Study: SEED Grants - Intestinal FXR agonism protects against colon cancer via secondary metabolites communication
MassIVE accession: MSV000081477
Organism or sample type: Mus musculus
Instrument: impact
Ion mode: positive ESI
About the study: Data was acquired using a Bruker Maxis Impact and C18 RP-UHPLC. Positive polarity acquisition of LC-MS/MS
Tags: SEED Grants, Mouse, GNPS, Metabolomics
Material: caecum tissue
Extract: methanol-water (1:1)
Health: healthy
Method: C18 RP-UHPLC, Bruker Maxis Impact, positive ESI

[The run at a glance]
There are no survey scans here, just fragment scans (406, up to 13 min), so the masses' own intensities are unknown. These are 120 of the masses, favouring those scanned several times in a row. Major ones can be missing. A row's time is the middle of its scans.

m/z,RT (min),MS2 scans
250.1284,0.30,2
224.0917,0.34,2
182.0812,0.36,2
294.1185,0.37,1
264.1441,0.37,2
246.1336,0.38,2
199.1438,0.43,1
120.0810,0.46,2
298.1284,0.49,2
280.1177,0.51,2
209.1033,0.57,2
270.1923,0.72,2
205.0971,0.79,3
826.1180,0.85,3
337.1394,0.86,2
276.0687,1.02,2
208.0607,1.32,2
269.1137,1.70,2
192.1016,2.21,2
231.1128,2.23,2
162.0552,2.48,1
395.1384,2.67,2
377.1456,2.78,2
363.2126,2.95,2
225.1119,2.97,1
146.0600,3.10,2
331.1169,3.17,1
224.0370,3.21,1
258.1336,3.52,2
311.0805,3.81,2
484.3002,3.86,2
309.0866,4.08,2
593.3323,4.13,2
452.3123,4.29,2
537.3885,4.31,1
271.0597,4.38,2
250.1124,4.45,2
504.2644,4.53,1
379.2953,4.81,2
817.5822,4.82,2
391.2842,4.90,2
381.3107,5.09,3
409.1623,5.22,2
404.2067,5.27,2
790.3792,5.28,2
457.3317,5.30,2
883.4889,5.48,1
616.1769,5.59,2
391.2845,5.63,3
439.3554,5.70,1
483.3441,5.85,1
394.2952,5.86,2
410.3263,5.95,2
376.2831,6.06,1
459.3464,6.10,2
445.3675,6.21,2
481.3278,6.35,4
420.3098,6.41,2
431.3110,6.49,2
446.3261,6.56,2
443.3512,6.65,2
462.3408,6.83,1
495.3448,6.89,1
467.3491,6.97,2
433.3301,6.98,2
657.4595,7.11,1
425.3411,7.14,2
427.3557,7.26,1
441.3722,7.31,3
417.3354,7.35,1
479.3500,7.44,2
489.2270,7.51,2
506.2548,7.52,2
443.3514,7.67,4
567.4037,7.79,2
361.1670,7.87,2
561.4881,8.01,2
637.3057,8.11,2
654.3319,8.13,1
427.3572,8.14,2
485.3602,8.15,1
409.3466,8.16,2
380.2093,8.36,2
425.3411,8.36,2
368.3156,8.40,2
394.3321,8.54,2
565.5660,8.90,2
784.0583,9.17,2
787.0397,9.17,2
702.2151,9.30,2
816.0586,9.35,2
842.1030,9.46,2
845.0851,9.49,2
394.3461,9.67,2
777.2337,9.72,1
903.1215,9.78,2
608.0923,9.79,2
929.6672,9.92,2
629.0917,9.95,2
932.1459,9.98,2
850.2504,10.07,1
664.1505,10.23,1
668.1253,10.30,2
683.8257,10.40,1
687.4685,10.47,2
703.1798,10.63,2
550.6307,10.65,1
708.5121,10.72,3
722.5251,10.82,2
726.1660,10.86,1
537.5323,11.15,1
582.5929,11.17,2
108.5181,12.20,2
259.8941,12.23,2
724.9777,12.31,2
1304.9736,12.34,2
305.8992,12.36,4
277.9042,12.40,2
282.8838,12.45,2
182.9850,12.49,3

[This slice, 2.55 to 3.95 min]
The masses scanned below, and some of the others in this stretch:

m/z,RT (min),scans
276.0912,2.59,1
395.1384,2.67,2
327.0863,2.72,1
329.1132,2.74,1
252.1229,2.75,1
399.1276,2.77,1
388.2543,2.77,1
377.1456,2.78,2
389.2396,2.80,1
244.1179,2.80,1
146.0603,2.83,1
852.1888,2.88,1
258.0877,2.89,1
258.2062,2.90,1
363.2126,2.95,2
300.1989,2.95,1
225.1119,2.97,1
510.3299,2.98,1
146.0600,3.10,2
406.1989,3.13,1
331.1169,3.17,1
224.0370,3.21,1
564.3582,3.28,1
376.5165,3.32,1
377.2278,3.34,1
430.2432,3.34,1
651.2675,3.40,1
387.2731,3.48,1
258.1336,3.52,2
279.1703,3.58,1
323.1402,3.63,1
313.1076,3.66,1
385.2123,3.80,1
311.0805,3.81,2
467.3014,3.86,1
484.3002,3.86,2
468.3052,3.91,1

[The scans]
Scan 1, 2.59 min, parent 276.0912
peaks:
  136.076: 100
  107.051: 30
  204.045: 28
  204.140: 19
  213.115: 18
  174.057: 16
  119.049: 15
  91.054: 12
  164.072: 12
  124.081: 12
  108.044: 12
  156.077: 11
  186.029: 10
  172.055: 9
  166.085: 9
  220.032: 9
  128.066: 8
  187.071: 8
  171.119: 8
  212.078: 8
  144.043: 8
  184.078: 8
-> By mass alone: 136.076 C8H10NO+, 91.054 C7H7+. Often a marker: 136.076 (tyrosine immonium); isomers are possible.

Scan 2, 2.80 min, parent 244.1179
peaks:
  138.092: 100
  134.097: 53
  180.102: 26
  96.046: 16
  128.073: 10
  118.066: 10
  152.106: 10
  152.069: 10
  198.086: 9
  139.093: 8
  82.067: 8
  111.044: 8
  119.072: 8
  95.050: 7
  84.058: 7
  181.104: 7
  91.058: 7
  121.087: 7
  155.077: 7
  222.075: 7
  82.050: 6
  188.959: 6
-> Ion formula probably C11H18NO5+.
Peak assignments: 111.044 C6H7O2+; 118.066 C8H8N+; 121.087 C5H13O3+; 134.097 C9H12N+; 138.092 C8H12NO+; 180.102 C10H14NO2+ (CH2O2 + H2O lost)

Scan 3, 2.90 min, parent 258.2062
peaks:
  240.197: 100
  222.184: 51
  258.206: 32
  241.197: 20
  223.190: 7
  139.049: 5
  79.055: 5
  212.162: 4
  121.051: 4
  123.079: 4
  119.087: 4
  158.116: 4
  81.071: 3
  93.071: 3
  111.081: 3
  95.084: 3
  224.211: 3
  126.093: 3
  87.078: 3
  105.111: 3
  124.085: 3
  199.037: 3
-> Composition C14H28NO3+; not identified further. This scan alone may not settle the call.

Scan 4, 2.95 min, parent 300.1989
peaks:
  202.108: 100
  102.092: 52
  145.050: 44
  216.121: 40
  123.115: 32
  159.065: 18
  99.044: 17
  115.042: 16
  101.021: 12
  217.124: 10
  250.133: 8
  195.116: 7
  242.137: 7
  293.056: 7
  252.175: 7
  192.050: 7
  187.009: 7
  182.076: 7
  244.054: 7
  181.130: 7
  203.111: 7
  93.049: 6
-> Reads as magnesium adduct ion (MgC12H31NO4Na+).

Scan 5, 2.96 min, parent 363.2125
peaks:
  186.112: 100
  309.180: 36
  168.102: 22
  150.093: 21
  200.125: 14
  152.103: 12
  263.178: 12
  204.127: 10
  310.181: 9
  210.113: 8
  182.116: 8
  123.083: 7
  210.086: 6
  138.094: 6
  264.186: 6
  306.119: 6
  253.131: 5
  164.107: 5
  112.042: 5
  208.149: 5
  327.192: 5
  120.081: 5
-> Likely formula C16H30N2O7 ([M+H]+, ion C16H31N2O7+). This scan alone may not settle the call.
Peak assignments: 120.081 C8H10N+; 164.107 C10H14NO+; 168.102 C9H14NO2+; 186.112 C9H16NO3+; 309.180 C16H25N2O4+ (3 H2O lost); 327.192 C16H27N2O5+ (2 H2O lost)

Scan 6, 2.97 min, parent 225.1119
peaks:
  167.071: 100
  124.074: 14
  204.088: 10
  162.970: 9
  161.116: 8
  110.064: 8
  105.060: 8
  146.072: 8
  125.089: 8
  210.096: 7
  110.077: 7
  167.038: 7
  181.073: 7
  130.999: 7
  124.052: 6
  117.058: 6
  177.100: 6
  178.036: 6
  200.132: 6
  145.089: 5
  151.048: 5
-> Likely formula C12H16O4 ([M+H]+, ion C12H17O4+).
Peak assignments: 167.071 C9H11O3+ (C3H6O lost)

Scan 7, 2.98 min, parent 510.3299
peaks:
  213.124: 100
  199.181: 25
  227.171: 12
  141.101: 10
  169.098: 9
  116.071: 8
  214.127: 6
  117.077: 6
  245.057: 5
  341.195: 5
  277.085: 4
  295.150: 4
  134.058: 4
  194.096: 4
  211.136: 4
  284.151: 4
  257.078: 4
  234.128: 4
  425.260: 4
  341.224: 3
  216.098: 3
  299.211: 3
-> Ion formula probably C25H44N5O6+. This scan alone may not settle the call.
Chance of each structure for C25H43N5O6 [M+H]+: CC(C)CC(N)C(=O)NC(C)C(=O)NC(CC(C)C)C(=O)N1CCCC1C(=O)N1CCCC1C(=O)O 0.09; CC(C)CC(N)C(=O)NC(CC(C)C)C(=O)NC(C)C(=O)N1CCCC1C(=O)N1CCCC1C(=O)O (in silico) 0.07; other 0.84
Peak assignments: 116.071 C5H10NO2+; 169.098 C8H13N2O2+; 194.096 C14H12N+; 199.181 C11H23N2O+; 213.124 C10H17N2O3+; 341.195 C18H29O6+

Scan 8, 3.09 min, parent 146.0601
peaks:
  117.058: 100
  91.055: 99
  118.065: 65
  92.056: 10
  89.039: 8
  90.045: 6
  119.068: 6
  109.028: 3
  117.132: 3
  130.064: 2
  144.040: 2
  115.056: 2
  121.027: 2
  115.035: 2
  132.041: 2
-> Composition C9H8NO+; not identified further. This scan alone may not settle the call.
Peak assignments: 89.039 C7H5+ (C2H3NO lost); 91.055 C7H7+ (C2HNO lost); 117.058 C8H7N+•; 118.065 C8H8N+ (CO lost)

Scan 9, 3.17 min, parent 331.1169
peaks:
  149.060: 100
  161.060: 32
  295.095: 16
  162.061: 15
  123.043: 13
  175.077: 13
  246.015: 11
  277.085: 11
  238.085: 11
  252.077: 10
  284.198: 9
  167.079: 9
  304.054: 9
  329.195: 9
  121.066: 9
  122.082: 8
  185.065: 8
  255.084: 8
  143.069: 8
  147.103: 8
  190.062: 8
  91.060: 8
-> Likely formula C18H18O6 ([M+H]+, ion C18H19O6+). This scan alone may not settle the call.
Peak assignments: 121.066 C8H9O+; 123.043 C7H7O2+; 149.060 C9H9O2+; 161.060 C10H9O2+

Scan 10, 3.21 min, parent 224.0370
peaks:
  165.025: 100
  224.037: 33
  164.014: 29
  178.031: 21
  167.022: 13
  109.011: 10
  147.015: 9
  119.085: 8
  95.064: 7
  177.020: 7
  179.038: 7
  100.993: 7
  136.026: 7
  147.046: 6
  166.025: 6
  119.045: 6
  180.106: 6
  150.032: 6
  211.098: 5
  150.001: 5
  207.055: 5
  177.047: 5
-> Likely formula C10H9NO3S ([M+H]+, ion C10H10NO3S+). This scan alone may not settle the call.
Peak assignments: 109.011 C6H5S+; 150.001 C7H4NOS+ (C3H6O2 lost); 165.025 C8H7NOS+•; 224.037 C10H10NO3S+ precursor

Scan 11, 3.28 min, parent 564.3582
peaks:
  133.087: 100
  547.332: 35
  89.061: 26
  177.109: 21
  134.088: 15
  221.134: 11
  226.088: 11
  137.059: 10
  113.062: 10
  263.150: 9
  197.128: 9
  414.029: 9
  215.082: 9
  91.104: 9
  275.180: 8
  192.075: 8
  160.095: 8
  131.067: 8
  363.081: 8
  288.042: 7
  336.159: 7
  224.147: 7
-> Likely dodecaethylene glycol, OCCOCCOCCOCCOCCOCCOCCOCCOCCOCCOCCOCCO (C24H50O13, [M+NH4]+).
Chance of each structure for C24H50O13 [M+NH4]+: dodecaethylene glycol, OCCOCCOCCOCCOCCOCCOCCOCCOCCOCCOCCOCCO 0.85; other 0.15
Peak assignments: 133.087 C6H13O3+ from *CCOCCOCCO; 137.059 C8H9O2+; 275.180 C21H23+; 547.332 C24H51O13+ (NH3 lost)

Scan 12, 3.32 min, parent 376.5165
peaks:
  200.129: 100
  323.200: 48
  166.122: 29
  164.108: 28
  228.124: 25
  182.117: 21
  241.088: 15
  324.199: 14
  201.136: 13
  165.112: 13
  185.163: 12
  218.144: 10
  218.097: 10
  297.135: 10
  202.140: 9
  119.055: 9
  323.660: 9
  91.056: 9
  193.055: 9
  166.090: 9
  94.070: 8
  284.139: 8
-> By mass alone: 166.122 C10H16NO+.

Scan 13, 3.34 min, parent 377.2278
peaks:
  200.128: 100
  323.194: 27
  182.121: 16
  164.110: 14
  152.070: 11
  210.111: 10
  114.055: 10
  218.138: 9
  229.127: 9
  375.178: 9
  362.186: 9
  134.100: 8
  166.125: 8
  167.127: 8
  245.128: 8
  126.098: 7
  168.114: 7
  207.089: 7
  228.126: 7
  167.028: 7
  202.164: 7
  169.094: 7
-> Ion formula probably C17H33N2O7+.
Peak assignments: 114.055 C5H8NO2+; 152.070 C8H10NO2+; 200.128 C10H18NO3+; 218.138 C10H20NO4+; 245.128 C14H17N2O2+

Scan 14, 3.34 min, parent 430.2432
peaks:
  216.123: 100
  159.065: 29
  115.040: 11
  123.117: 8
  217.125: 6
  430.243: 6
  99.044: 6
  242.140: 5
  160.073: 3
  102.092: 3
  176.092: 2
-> Likely COC(=O)CCC(=O)OCCN1C(C)(C)CC(OC(=O)CCC(=O)OC)CC1(C)C (C21H35NO8, [M+H]+).
Chance of each structure for C21H35NO8 [M+H]+: COC(=O)CCC(=O)OCCN1C(C)(C)CC(OC(=O)CCC(=O)OC)CC1(C)C 0.77; other 0.23
Peak assignments: 99.044 C5H7O2+; 123.117 C9H15+; 159.065 C7H11O4+ from *CCOC(=O)CCC(=O)OC; 216.123 C10H18NO4+; 242.140 C12H20NO4+; 430.243 C21H36NO8+ precursor

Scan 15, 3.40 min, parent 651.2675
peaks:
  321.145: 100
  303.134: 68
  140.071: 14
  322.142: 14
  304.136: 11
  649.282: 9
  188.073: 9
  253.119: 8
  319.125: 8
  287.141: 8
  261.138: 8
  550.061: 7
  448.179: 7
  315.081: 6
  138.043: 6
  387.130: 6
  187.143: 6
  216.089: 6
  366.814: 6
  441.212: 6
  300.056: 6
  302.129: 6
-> By mass alone: 140.071 C7H10NO2+.

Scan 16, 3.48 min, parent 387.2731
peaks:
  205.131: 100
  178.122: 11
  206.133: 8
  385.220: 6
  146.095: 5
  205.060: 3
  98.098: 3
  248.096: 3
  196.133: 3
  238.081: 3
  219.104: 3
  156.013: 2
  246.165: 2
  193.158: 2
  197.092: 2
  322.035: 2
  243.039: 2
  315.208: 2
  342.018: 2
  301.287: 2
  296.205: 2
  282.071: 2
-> Composition C20H36N4NaO2+; not identified further. This scan alone may not settle the call.
Peak assignments: 178.122 C11H16NO+; 205.131 C10H18N2NaO+

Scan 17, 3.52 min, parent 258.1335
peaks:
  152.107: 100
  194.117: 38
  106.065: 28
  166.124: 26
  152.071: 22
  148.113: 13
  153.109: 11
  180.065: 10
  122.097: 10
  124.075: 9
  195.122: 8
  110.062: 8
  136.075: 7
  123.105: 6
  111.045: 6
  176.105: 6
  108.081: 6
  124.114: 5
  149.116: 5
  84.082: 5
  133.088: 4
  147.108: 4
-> Likely formula C12H19NO5 ([M+H]+, ion C12H20NO5+).
Peak assignments: 84.082 C5H10N+; 106.065 C7H8N+; 108.081 C7H10N+; 111.045 C6H7O2+; 122.097 C8H12N+; 124.075 C7H10NO+; 136.075 C8H10NO+; 152.071 C8H10NO2+; 152.107 C9H14NO+; 166.124 C10H16NO+ (C2H4O4 lost); 180.065 C9H10NO3+; 194.117 C11H16NO2+ (CH2O2 + H2O lost)

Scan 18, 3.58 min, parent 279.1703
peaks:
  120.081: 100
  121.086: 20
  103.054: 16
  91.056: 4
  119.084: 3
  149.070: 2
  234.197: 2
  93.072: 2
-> Tentatively 2-[[(2S)-2-amino-3-phenylpropanoyl]amino]hexanoic acid, CCCCC(NC(=O)C(N)Cc1ccccc1)C(=O)O or a related isomer (C15H22N2O3, [M+H]+).
Peak assignments: 103.054 C8H7+; 120.081 C8H10N+

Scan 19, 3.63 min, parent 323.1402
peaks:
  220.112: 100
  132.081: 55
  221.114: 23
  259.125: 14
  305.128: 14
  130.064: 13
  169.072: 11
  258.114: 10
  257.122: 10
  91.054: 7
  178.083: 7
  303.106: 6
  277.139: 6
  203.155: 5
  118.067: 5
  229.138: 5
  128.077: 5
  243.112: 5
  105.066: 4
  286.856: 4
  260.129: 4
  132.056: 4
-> Ion formula probably C19H19N2O3+. This scan alone may not settle the call.
Peak assignments: 91.054 C7H7+; 105.066 C3H9N2O2+; 132.081 C9H10N+; 220.112 C16H14N+; 243.112 C14H15N2O2+ (C5H4O lost); 305.128 C19H17N2O2+ (H2O lost)

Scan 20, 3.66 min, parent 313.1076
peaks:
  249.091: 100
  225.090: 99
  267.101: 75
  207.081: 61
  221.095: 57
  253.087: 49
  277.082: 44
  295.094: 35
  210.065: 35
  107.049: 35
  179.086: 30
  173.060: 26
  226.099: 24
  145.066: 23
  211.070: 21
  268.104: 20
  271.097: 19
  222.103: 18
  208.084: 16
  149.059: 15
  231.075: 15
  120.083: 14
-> Likely formula C18H16O5 ([M+H]+, ion C18H17O5+).

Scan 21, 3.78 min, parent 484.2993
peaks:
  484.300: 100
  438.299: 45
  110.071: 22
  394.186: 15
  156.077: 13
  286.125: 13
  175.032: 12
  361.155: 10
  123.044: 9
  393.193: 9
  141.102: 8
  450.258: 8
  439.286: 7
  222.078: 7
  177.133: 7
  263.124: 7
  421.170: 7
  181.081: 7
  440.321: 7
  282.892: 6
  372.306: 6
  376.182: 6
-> By mass alone: 156.077 C6H10N3O2+, 141.102 C7H13N2O+, 123.044 C7H7O2+, 110.071 C5H8N3+. Often a marker: 110.071 (histidine immonium); isomers are possible.

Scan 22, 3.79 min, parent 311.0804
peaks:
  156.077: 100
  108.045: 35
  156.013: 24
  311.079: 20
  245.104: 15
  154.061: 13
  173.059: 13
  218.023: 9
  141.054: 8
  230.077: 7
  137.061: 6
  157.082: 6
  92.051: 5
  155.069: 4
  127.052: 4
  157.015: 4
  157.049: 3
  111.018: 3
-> Likely Sulfadimethoxine, COc1cc(NS(=O)(=O)c2ccc(N)cc2)nc(OC)n1 (C12H14N4O4S, [M+H]+).
Chance of each structure for C12H14N4O4S [M+H]+: Sulfadimethoxine, COc1cc(NS(=O)(=O)c2ccc(N)cc2)nc(OC)n1 0.77; sulphamoprine, COc1cc(OC)nc(NS(=O)(=O)c2ccc(N)cc2)n1 0.09; Sulfadoxine, COc1ncnc(NS(=O)(=O)c2ccc(N)cc2)c1OC 0.05; other 0.09
Peak assignments: 108.045 C6H6NO+; 154.061 C6H8N3O2+ from *Nc1cc(OC)nc(OC)n1; 156.077 C6H10N3O2+ from *Nc1cc(OC)nc(OC)n1; 218.023 C6H8N3O4S+ from *S(=O)(=O)Nc1cc(OC)nc(OC)n1; 245.104 C12H13N4O2+ (H2O2S lost); 311.079 C12H15N4O4S+ precursor

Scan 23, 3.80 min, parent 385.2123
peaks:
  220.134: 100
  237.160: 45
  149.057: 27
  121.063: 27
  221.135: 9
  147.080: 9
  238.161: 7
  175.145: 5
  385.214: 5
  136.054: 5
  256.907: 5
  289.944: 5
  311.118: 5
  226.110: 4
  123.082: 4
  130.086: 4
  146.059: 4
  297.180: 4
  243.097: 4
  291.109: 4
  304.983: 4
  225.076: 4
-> Composition C22H29N2O4+; not identified further. This scan alone may not settle the call.
Peak assignments: 130.086 C6H12NO2+; 147.080 C10H11O+; 175.145 C8H19N2O2+; 220.134 C13H18NO2+; 237.160 C13H21N2O2+; 385.214 C22H29N2O4+ precursor

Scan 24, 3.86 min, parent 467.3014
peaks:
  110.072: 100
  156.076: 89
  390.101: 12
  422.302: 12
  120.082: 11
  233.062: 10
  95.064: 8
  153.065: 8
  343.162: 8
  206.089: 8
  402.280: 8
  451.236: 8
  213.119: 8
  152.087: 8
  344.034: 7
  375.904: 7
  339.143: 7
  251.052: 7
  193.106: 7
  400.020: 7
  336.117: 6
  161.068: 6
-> Ion formula probably C27H39N4O3+.
Peak assignments: 110.072 C5H8N3+; 156.076 C6H10N3O2+

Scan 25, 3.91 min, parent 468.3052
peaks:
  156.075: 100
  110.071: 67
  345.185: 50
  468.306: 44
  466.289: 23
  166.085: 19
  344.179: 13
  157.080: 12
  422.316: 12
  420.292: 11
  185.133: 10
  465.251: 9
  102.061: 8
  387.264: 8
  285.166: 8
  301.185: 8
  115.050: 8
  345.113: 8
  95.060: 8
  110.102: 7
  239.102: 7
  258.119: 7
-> Ion formula probably C24H42N3O6+. This scan alone may not settle the call.

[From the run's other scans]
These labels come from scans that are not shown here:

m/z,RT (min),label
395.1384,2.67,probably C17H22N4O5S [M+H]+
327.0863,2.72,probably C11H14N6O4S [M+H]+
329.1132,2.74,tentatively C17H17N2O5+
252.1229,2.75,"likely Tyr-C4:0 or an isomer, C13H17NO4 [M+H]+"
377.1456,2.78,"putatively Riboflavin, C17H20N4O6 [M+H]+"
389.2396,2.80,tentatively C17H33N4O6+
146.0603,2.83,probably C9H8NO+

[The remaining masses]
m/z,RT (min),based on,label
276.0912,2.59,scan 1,unknown
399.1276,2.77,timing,probably [M+Na]+ of the molecule that gives 377.1456 (putatively Riboflavin)
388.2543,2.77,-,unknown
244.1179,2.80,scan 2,tentatively C11H18NO5+
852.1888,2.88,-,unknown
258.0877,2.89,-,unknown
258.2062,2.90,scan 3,probably C14H28NO3+
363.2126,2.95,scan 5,probably C16H30N2O7 [M+H]+
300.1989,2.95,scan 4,probably a magnesium adduct ion
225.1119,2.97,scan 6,probably C12H16O4 [M+H]+
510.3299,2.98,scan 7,tentatively C25H44N5O6+
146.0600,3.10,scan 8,probably C9H8NO+
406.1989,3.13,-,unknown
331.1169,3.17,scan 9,probably C18H18O6 [M+H]+
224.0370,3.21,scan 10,probably C10H9NO3S [M+H]+
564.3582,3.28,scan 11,"likely dodecaethylene glycol, C24H50O13 [M+NH4]+, usually a lab contaminant"
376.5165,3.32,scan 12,unknown
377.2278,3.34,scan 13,tentatively C17H33N2O7+
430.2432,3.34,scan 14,"likely COC(=O)CCC(=O)OCCN1C(C)(C)CC(OC(=O)CCC(=O)OC)CC1(C)C, C21H35NO8 [M+H]+, usually a lab contaminant"
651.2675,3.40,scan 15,unknown
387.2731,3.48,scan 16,probably C20H36N4NaO2+
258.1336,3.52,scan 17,probably C12H19NO5 [M+H]+
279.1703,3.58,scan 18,"tentatively 2-[[(2S)-2-amino-3-phenylpropanoyl]amino]hexanoic acid or an isomer, C15H22N2O3 [M+H]+"
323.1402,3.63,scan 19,tentatively C19H19N2O3+
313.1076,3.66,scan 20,probably C18H16O5 [M+H]+
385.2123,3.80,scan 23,probably C22H29N2O4+
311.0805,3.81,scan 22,"likely Sulfadimethoxine, C12H14N4O4S [M+H]+, often an added standard"
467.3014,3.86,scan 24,tentatively C27H39N4O3+
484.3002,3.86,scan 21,unknown
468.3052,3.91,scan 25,tentatively C24H42N3O6+

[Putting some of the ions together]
- At 2.78 min, 2 masses probably come from one molecule, putatively Riboflavin (C17H20N4O6): 377.1456 [M+H]+ and 399.1276 [M+Na]+.